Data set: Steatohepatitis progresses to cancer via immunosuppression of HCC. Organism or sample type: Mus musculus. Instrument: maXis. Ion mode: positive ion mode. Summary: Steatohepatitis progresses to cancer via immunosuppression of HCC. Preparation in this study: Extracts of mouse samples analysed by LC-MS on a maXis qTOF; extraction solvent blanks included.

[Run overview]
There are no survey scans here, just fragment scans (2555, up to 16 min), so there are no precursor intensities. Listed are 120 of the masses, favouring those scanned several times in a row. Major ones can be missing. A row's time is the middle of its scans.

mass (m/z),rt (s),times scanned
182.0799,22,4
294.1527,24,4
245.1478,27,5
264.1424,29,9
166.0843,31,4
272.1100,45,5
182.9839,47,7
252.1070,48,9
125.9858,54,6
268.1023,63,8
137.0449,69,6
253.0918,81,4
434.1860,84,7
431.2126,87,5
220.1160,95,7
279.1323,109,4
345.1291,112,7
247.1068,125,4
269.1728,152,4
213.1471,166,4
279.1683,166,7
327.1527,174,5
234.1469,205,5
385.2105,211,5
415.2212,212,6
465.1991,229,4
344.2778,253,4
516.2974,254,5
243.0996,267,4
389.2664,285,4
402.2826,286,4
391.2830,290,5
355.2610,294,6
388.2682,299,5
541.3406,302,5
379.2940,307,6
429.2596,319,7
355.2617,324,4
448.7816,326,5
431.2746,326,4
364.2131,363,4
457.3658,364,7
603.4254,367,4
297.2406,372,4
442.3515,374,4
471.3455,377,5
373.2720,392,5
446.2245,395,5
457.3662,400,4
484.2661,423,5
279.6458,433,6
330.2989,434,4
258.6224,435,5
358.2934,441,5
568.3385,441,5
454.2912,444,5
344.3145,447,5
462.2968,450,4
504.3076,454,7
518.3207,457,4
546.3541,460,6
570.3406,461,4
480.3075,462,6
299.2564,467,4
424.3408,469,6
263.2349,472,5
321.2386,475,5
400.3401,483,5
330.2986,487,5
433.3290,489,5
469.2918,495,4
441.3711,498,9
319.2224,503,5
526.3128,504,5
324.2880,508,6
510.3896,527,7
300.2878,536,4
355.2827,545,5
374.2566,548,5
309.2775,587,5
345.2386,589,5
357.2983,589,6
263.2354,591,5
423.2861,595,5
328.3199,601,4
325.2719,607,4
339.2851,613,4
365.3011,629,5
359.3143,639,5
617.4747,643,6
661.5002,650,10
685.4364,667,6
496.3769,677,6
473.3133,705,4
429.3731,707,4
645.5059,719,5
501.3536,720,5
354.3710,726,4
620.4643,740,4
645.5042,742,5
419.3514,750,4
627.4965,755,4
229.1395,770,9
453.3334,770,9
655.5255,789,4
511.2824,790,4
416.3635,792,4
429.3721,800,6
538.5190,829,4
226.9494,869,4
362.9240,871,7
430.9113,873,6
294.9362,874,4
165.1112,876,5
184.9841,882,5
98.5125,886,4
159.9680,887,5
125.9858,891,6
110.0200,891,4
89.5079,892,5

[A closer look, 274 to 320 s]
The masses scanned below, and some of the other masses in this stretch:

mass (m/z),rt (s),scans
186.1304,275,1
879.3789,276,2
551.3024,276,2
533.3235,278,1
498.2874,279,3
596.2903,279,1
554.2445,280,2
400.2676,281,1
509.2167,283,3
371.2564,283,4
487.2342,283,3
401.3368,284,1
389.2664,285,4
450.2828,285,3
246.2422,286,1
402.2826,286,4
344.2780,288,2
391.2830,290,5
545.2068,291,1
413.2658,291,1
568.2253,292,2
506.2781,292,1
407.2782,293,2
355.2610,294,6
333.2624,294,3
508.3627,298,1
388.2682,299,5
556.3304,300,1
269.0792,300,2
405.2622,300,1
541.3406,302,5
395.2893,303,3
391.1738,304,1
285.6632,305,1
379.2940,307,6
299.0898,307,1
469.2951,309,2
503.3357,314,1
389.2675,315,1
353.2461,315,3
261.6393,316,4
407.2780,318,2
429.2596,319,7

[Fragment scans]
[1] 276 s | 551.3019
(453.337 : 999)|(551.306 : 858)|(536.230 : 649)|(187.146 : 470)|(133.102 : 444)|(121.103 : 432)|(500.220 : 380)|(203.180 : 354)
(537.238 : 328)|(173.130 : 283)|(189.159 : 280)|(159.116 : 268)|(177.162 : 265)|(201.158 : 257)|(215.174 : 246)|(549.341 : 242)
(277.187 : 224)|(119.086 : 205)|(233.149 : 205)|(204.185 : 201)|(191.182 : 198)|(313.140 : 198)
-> Tentative composition C30H44N2NaO6+. This ion alone may not settle the call.

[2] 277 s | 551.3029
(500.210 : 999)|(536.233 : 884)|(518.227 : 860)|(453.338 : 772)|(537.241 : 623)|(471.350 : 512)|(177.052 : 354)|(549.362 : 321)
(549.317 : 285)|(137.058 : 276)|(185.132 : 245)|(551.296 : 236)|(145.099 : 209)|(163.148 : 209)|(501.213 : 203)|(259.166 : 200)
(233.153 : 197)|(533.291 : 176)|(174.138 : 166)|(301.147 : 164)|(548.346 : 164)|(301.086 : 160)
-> Tentative composition C30H44N2NaO6+. This ion alone may not settle the call. Some main peaks are unassigned, so the spectrum may be mixed.

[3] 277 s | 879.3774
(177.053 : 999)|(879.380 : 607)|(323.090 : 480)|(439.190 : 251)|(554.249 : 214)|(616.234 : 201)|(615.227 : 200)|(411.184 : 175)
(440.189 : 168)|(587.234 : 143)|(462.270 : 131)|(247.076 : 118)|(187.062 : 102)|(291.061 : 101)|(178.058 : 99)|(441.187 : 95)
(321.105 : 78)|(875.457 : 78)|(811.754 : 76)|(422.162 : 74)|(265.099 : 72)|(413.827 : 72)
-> Tentative composition C48H55N4O12+. A better scan would help confirm this.
Peaks: 177.053 C10H9O3+ | 879.380 precursor

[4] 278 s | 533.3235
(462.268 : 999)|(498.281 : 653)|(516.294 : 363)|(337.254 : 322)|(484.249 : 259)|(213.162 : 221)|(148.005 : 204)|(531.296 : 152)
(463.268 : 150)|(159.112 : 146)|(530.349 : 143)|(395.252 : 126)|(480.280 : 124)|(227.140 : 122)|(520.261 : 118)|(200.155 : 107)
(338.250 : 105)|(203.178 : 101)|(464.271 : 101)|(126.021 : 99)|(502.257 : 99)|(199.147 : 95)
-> [M+NH4]+ of C26H45NO7S; probably Taurocholic acid, CC(CCC(=O)NCCS(=O)(=O)O)C1CCC2C3C(O)CC4CC(O)CCC4(C)C3CC(O)C12C or a near isomer. Likely class: Steroids and steroid derivatives.
Peaks: 126.021 C2H8NO3S+ | 148.005 C4H6NO3S+ | 159.112 C7H15N2O2+ | 199.147 C15H19+ | 203.178 C15H23+ | 213.162 C16H21+ | 227.140 C16H19O+ | 462.268 C26H40NO4S+ | 498.281 C26H44NO6S+ loss of H2O + NH3 | 516.294 C26H46NO7S+ loss of NH3
Ranked candidates for C26H45NO7S [M+NH4]+: Taurocholic acid, CC(CCC(=O)NCCS(=O)(=O)O)C1CCC2C3C(O)CC4CC(O)CCC4(C)C3CC(O)C12C (0.41) | CC(CCC(=O)NCCS(=O)(=O)O)C1CCC2C3(O)CCC4CC(O)CCC4(C)C3CC(O)C12C (0.09) | CC(CCC(=O)NCCS(=O)(=O)O)C1CCC2C3C(O)CC4CC(O)CCC4(C)C3(O)CCC12C (0.05) | CC1CC(O)CC2CC(O)C3C(CC(O)C4(C)C(C(C)CCC(=O)NCCS(=O)(=O)O)CCC34)C12 (0.05) | CC(CCC(=O)NCCS(=O)(=O)O)C1C(O)CC2C3C(O)CC4CC(O)CCC4(C)C3CCC21C (0.04) | not listed (0.36)

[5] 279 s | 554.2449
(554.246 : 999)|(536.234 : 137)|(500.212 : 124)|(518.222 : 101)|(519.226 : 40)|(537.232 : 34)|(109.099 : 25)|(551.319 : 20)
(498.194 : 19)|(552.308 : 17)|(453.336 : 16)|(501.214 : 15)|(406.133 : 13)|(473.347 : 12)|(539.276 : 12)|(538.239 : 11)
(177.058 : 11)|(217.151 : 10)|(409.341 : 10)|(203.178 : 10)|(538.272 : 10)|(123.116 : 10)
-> Mass differences fit H2O to 536.234, 2 H2O to 518.222, 3 H2O to 500.212. Ranked ion formulas (unconfirmed): C23H40NO14+ 0.62. Top candidate: [M+H]+ of C23H39NO14. If C23H40NO14+: assigned product ions: 536.234 C23H38NO13+, 518.222 C23H36NO12+, 500.212 C23H34NO11+, 406.133 C16H24NO11+, 203.178 C15H23+, 123.116 C9H15+, 109.099 C8H13+.

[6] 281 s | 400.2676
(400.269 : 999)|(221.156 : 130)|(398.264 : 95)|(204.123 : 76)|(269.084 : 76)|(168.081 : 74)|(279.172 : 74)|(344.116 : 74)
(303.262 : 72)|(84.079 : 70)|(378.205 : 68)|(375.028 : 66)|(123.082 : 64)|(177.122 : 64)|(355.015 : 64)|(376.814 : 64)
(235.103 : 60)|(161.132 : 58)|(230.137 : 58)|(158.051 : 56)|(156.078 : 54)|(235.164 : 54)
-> Tentative composition C21H38NO6+. A better scan would help confirm this.

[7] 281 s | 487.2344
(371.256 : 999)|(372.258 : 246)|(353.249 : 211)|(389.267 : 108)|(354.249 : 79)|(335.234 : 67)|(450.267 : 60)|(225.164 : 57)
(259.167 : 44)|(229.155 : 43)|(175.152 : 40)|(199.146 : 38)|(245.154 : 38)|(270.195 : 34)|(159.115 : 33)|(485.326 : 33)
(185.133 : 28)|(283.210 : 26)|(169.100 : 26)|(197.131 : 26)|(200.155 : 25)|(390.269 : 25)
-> Tentative composition C24H39O8S+. A better scan would help confirm this. Some main peaks are unassigned, so the spectrum may be mixed.

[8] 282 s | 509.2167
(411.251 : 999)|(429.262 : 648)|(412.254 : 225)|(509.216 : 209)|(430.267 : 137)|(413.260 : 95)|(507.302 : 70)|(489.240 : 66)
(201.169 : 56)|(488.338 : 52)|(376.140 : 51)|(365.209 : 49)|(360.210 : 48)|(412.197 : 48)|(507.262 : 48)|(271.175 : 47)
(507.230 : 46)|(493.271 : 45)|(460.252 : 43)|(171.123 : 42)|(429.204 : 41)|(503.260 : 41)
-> Tentative composition C24H38NaO8S+. A better scan would help confirm this.
Peaks: 411.251 C24H36NaO4+ loss of H2O4S | 429.204 C23H34NaO4S+ loss of CH4O4 | 429.262 C24H38NaO5+ loss of SO3 | 509.216 precursor

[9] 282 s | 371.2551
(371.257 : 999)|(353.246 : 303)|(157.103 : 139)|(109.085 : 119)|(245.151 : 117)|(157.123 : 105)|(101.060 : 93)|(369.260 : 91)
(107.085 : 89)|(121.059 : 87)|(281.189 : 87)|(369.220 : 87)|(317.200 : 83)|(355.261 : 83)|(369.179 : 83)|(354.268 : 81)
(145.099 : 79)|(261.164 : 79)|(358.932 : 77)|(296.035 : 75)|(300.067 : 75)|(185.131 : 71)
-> Tentative composition C24H35O3+.

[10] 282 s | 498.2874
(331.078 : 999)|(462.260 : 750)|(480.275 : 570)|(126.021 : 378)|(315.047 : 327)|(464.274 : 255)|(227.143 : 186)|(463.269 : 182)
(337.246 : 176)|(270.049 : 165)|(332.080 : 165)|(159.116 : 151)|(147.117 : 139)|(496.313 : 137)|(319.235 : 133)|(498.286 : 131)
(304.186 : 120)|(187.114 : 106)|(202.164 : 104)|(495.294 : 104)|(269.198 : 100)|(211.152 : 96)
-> Elutes with scan 4, and the two masses fit one molecule, C26H45NO7S, as [M+NH4]+ there and [M+H-H2O]+ here. The ion is then C26H44NO6S+.

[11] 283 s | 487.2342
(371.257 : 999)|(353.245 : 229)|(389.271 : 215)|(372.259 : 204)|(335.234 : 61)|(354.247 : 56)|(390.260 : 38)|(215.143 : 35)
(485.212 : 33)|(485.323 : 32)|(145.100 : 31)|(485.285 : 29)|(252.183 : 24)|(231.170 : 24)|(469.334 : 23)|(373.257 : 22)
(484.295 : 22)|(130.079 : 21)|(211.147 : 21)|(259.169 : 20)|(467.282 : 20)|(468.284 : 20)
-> Tentative composition C24H39O8S+. A better scan would help confirm this.
Peaks: 371.257 C21H39O3S+

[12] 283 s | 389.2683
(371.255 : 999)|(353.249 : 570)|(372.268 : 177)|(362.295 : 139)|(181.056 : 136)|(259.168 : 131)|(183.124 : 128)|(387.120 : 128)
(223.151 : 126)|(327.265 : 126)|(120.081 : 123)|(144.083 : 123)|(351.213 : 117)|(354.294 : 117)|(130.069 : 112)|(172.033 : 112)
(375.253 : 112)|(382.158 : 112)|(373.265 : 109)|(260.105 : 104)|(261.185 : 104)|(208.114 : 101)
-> Mass differences fit H2O to 371.255, 2 H2O to 353.249. By mass alone: 120.081 C8H10N+.

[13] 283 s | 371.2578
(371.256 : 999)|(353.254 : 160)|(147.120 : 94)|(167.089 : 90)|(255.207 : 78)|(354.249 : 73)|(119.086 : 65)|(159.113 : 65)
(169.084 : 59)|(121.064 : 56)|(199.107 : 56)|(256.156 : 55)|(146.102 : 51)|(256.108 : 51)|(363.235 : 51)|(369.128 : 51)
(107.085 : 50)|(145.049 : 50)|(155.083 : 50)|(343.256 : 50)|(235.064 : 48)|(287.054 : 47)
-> Tentative composition C24H35O3+. A better scan would help confirm this.

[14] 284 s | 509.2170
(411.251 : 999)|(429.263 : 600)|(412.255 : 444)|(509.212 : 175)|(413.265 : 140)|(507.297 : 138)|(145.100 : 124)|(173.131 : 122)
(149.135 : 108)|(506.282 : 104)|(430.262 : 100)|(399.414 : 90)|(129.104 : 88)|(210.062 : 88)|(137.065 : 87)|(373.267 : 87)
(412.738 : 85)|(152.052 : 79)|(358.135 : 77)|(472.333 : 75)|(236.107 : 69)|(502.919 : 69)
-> C24H38NaO8S+; most likely C24H38O8S as [M+Na]+. No structure assigned. Likely class: Steroids and steroid derivatives.
Peaks: 145.100 C11H13+ | 173.131 C13H17+ | 373.267 C22H38NaO3+ | 411.251 C24H36NaO4+ loss of H2O4S | 413.265 C24H38NaO4+ loss of O4S | 509.212 precursor

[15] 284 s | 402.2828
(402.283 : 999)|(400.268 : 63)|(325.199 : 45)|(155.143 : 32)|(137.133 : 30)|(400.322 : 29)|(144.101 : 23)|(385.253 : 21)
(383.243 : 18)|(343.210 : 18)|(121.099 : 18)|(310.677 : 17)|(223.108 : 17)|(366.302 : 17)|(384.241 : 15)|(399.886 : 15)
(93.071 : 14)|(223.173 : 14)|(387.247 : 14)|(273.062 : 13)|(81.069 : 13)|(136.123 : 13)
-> The ion is C21H40NO6+. A better scan would help confirm this.

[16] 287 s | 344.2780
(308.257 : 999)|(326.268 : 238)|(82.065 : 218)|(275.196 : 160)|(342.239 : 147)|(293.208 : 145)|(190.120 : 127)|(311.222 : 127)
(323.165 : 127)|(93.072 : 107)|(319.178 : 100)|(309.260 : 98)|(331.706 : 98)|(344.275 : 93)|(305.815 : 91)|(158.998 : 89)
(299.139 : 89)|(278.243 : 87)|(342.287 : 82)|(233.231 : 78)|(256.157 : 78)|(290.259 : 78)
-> The ion is C19H38NO4+.
Peaks: 82.065 C5H8N+ | 308.257 C19H34NO2+ loss of 2 H2O | 326.268 C19H36NO3+ loss of H2O | 344.275 precursor

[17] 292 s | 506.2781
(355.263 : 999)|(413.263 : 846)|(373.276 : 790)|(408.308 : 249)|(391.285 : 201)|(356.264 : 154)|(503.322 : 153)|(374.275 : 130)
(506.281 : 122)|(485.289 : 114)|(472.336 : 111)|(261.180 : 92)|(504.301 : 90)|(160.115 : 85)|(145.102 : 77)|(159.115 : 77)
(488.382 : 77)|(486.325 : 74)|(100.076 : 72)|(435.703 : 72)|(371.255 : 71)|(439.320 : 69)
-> Tentative composition C24H44NO8S+. This ion alone may not settle the call.
Peaks: 145.102 C8H17S+ | 159.115 C12H15+ | 160.115 C8H18NS+ | 355.263 C21H39O2S+ | 373.276 C21H41O3S+ | 391.285 C21H43O4S+ | 408.308 C24H42NO4+ loss of H2O4S | 506.281 precursor

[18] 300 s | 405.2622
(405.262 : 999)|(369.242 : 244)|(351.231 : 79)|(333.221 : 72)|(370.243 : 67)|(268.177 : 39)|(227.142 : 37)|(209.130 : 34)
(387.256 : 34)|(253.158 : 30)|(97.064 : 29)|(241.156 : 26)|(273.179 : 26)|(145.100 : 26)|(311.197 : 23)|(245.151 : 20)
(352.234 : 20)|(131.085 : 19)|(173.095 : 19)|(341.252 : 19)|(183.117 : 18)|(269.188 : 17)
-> The ion is C24H37O5+. Likely class: Steroids and steroid derivatives.
Peaks: 97.064 C6H9O+ | 131.085 C10H11+ | 145.100 C11H13+ | 173.095 C12H13O+ | 183.117 C14H15+ | 209.130 C16H17+ | 227.142 C16H19O+ | 241.156 C17H21O+ | 245.151 C16H21O2+ | 269.188 C19H25O+ | 311.197 C21H27O2+ | 333.221 C24H29O+ | 351.231 C24H31O2+ loss of 3 H2O | 369.242 C24H33O3+ loss of 2 H2O
Ranked candidates for C24H36O5 [M+H]+: CC(CCC(=O)O)C1CCC2C3C(=O)CC4=CC(O)CC(O)C4(C)C3CCC12C (0.05) | 3alpha,12alpha-Dihydroxy-6-oxo-5beta-chol-7-en-24-oic Acid, CC(CCC(=O)O)C1CCC2C3=CC(=O)C4CC(O)CCC4(C)C3CC(O)C21C (0.03) | 3alpha-Hydroxy-1,7-dioxo-5beta-cholan-24-oic Acid, CC(CCC(=O)O)C1CCC2C3C(=O)CC4CC(O)CC(=O)C4(C)C3CCC12C (0.03) | 6,7-diketolithocholic acid, CC(CCC(=O)O)C1CCC2C3C(=O)C(=O)C4CC(O)CCC4(C)C3CCC12C (0.03) | not listed (0.86)

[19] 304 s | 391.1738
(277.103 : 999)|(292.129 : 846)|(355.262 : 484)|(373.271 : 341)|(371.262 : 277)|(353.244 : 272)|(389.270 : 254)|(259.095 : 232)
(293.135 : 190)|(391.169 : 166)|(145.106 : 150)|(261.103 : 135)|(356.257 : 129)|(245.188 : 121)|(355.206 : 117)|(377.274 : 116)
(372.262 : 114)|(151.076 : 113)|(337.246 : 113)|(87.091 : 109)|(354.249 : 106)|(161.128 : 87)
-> Tentative composition C21H27O7+. Some main peaks are unassigned, so the spectrum may be mixed.

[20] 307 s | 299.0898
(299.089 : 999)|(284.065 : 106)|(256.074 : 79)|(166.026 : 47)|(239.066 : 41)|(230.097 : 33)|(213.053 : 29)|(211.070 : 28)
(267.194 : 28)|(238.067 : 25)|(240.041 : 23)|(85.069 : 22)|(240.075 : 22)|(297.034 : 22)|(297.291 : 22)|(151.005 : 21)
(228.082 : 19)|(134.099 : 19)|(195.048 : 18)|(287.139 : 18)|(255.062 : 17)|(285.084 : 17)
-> Tentative composition C17H15O5+.

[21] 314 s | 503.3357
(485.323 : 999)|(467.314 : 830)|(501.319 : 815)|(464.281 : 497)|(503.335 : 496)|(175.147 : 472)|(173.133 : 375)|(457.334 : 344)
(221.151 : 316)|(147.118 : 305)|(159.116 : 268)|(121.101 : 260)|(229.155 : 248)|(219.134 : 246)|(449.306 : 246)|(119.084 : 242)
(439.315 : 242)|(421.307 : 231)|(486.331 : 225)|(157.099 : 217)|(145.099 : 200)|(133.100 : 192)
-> The ion is C30H47O6+.
Peaks: 119.084 C9H11+ | 121.101 C9H13+ | 133.100 C10H13+ | 145.099 C11H13+ | 157.099 C12H13+ | 159.116 C12H15+ | 173.133 C13H17+ | 175.147 C13H19+ | 221.151 C14H21O2+ | 421.307 C29H41O2+ | 439.315 C29H43O3+ loss of CH2O2 + H2O | 449.306 C30H41O3+ loss of 3 H2O | 467.314 C30H43O4+ loss of 2 H2O | 485.323 C30H45O5+ loss of H2O | 503.335 precursor
Ranked candidates for C30H46O6 [M+H]+: ilexgeninA, CC1CCC2(C(=O)O)CCC3(C)C(=CCC4C5(C)CCC(O)C(C)(C(=O)O)C5CCC43C)C2C1(C)O (0.08) | 16-Hydroxygypsogenic acid, CC1(C)CCC2(C(=O)O)C(O)CC3(C)C(=CCC4C5(C)CCC(O)C(C)(C(=O)O)C5CCC43C)C2C1 (0.04) | not listed (0.88)

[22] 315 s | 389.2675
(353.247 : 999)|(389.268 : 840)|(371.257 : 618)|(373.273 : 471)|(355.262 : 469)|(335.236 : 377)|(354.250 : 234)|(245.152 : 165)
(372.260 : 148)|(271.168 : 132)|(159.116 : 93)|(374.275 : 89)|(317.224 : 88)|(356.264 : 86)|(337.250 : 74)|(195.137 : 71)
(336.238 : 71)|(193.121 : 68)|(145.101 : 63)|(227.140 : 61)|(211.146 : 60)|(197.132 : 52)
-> The ion is C24H37O4+. Likely class: Steroids and steroid derivatives.
Peaks: 145.101 C11H13+ | 159.116 C12H15+ | 193.121 C12H17O2+ | 195.137 C12H19O2+ | 197.132 C15H17+ | 211.146 C16H19+ | 227.140 C16H19O+ | 245.152 C16H21O2+ | 271.168 C18H23O2+ | 317.224 C24H29+ | 335.236 C24H31O+ loss of 3 H2O | 353.247 C24H33O2+ loss of 2 H2O | 371.257 C24H35O3+ loss of H2O | 389.268 precursor

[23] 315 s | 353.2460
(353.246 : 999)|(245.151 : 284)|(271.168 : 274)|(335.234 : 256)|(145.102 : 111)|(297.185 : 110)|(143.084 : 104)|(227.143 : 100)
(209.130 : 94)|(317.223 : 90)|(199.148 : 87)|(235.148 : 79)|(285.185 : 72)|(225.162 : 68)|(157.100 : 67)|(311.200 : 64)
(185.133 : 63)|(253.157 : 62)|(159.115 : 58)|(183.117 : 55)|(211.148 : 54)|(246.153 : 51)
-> The ion is C24H33O2+. Likely class: Steroids and steroid derivatives. May be an in-source fragment.
Peaks: 143.084 C11H11+ | 145.102 C11H13+ | 157.100 C12H13+ | 159.115 C12H15+ | 183.117 C14H15+ | 185.133 C14H17+ | 199.148 C15H19+ | 209.130 C16H17+ | 211.148 C16H19+ | 225.162 C17H21+ | 227.143 C16H19O+ | 235.148 C18H19+ | 245.151 C16H21O2+ | 253.157 C18H21O+ | 271.168 C18H23O2+ loss of C6H10 | 285.185 C19H25O2+ loss of C5H8 | 297.185 C20H25O2+ loss of C4H8 | 311.200 C21H27O2+ loss of C3H6 | 317.223 C24H29+ loss of 2 H2O | 335.234 C24H31O+ loss of H2O | 353.246 precursor

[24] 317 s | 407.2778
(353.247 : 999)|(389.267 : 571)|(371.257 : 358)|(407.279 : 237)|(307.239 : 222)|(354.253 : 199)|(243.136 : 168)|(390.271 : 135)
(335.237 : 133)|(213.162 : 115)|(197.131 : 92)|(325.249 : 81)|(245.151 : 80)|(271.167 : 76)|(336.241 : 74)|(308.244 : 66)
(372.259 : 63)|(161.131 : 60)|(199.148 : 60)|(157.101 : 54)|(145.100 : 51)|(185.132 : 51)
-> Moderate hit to 3-alpha-7-beta-12-keto, CC(CCC(=O)O)C1CCC2C3C(O)CC4CC(O)CCC4(C)C3CC(=O)C12C; C24H38O5 as [M+H]+. The formula is firmer than the structure. Compound class: Lipids and lipid-like molecules / Steroids and steroid derivatives.
Peaks: 145.100 C11H13+ | 157.101 C12H13+ | 161.131 C12H17+ | 185.132 C14H17+ | 197.131 C15H17+ | 199.148 C15H19+ | 213.162 C16H21+ | 245.151 C16H21O2+ | 307.239 C23H31+ | 325.249 C23H33O+ | 335.237 C24H31O+ | 353.247 C24H33O2+ loss of 3 H2O | 371.257 C24H35O3+ loss of 2 H2O | 389.267 C24H37O4+ loss of H2O | 407.279 precursor

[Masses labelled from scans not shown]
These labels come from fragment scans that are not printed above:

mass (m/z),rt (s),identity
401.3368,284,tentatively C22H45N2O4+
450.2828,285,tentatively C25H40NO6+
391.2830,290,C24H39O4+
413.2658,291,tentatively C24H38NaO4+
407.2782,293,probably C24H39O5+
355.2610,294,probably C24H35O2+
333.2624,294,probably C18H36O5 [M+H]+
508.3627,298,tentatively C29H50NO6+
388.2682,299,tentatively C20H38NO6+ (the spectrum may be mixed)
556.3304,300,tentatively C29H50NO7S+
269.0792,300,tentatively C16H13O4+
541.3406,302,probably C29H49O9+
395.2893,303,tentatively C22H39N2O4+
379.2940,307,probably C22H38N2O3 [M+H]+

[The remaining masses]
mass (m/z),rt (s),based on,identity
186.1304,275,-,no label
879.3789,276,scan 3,tentatively C48H55N4O12+
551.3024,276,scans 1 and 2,tentatively C30H44N2NaO6+
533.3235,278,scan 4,"likely Taurocholic acid or an isomer, C26H45NO7S [M+NH4]+"
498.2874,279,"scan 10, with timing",probably [M+H-H2O]+ of the molecule that gives 533.3235 (likely Taurocholic acid or an isomer)
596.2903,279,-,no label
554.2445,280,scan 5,no label
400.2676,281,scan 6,tentatively C21H38NO6+
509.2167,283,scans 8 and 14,probably C24H38O8S [M+Na]+
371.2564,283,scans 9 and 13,tentatively C24H35O3+
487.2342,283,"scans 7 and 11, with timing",probably [M+H]+ of the molecule that gives 509.2167 (C24H38O8S)
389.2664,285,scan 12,no label
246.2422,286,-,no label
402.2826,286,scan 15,probably C21H40NO6+
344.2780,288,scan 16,C19H38NO4+
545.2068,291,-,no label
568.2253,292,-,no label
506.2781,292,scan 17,tentatively C24H44NO8S+
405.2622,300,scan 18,C24H37O5+
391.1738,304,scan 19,tentatively C21H27O7+ (the spectrum may be mixed)
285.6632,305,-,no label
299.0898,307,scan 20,tentatively C17H15O5+
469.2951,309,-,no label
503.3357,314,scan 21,C30H47O6+
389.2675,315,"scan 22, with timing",probably [M+H-H2O]+ of the molecule that gives 407.2780 (tentatively 3-alpha-7-beta-12-keto or an isomer)
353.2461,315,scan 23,C24H33O2+
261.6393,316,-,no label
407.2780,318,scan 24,"tentatively 3-alpha-7-beta-12-keto or an isomer, C24H38O5 [M+H]+"
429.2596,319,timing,probably [M+Na]+ of the molecule that gives 407.2780 (tentatively 3-alpha-7-beta-12-keto or an isomer)

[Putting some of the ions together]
- At 278 s, 2 masses probably come from one molecule, likely Taurocholic acid or an isomer (C26H45NO7S): 533.3235 [M+NH4]+ and 498.2874 [M+H-H2O]+.
- At 283 s, 2 masses probably come from one molecule, C24H38O8S: 509.2167 [M+Na]+ and 487.2342 [M+H]+.
- At 318 s, 3 masses probably come from one molecule, tentatively 3-alpha-7-beta-12-keto or an isomer (C24H38O5): 407.2780 [M+H]+, 429.2596 [M+Na]+ and 389.2675 [M+H-H2O]+.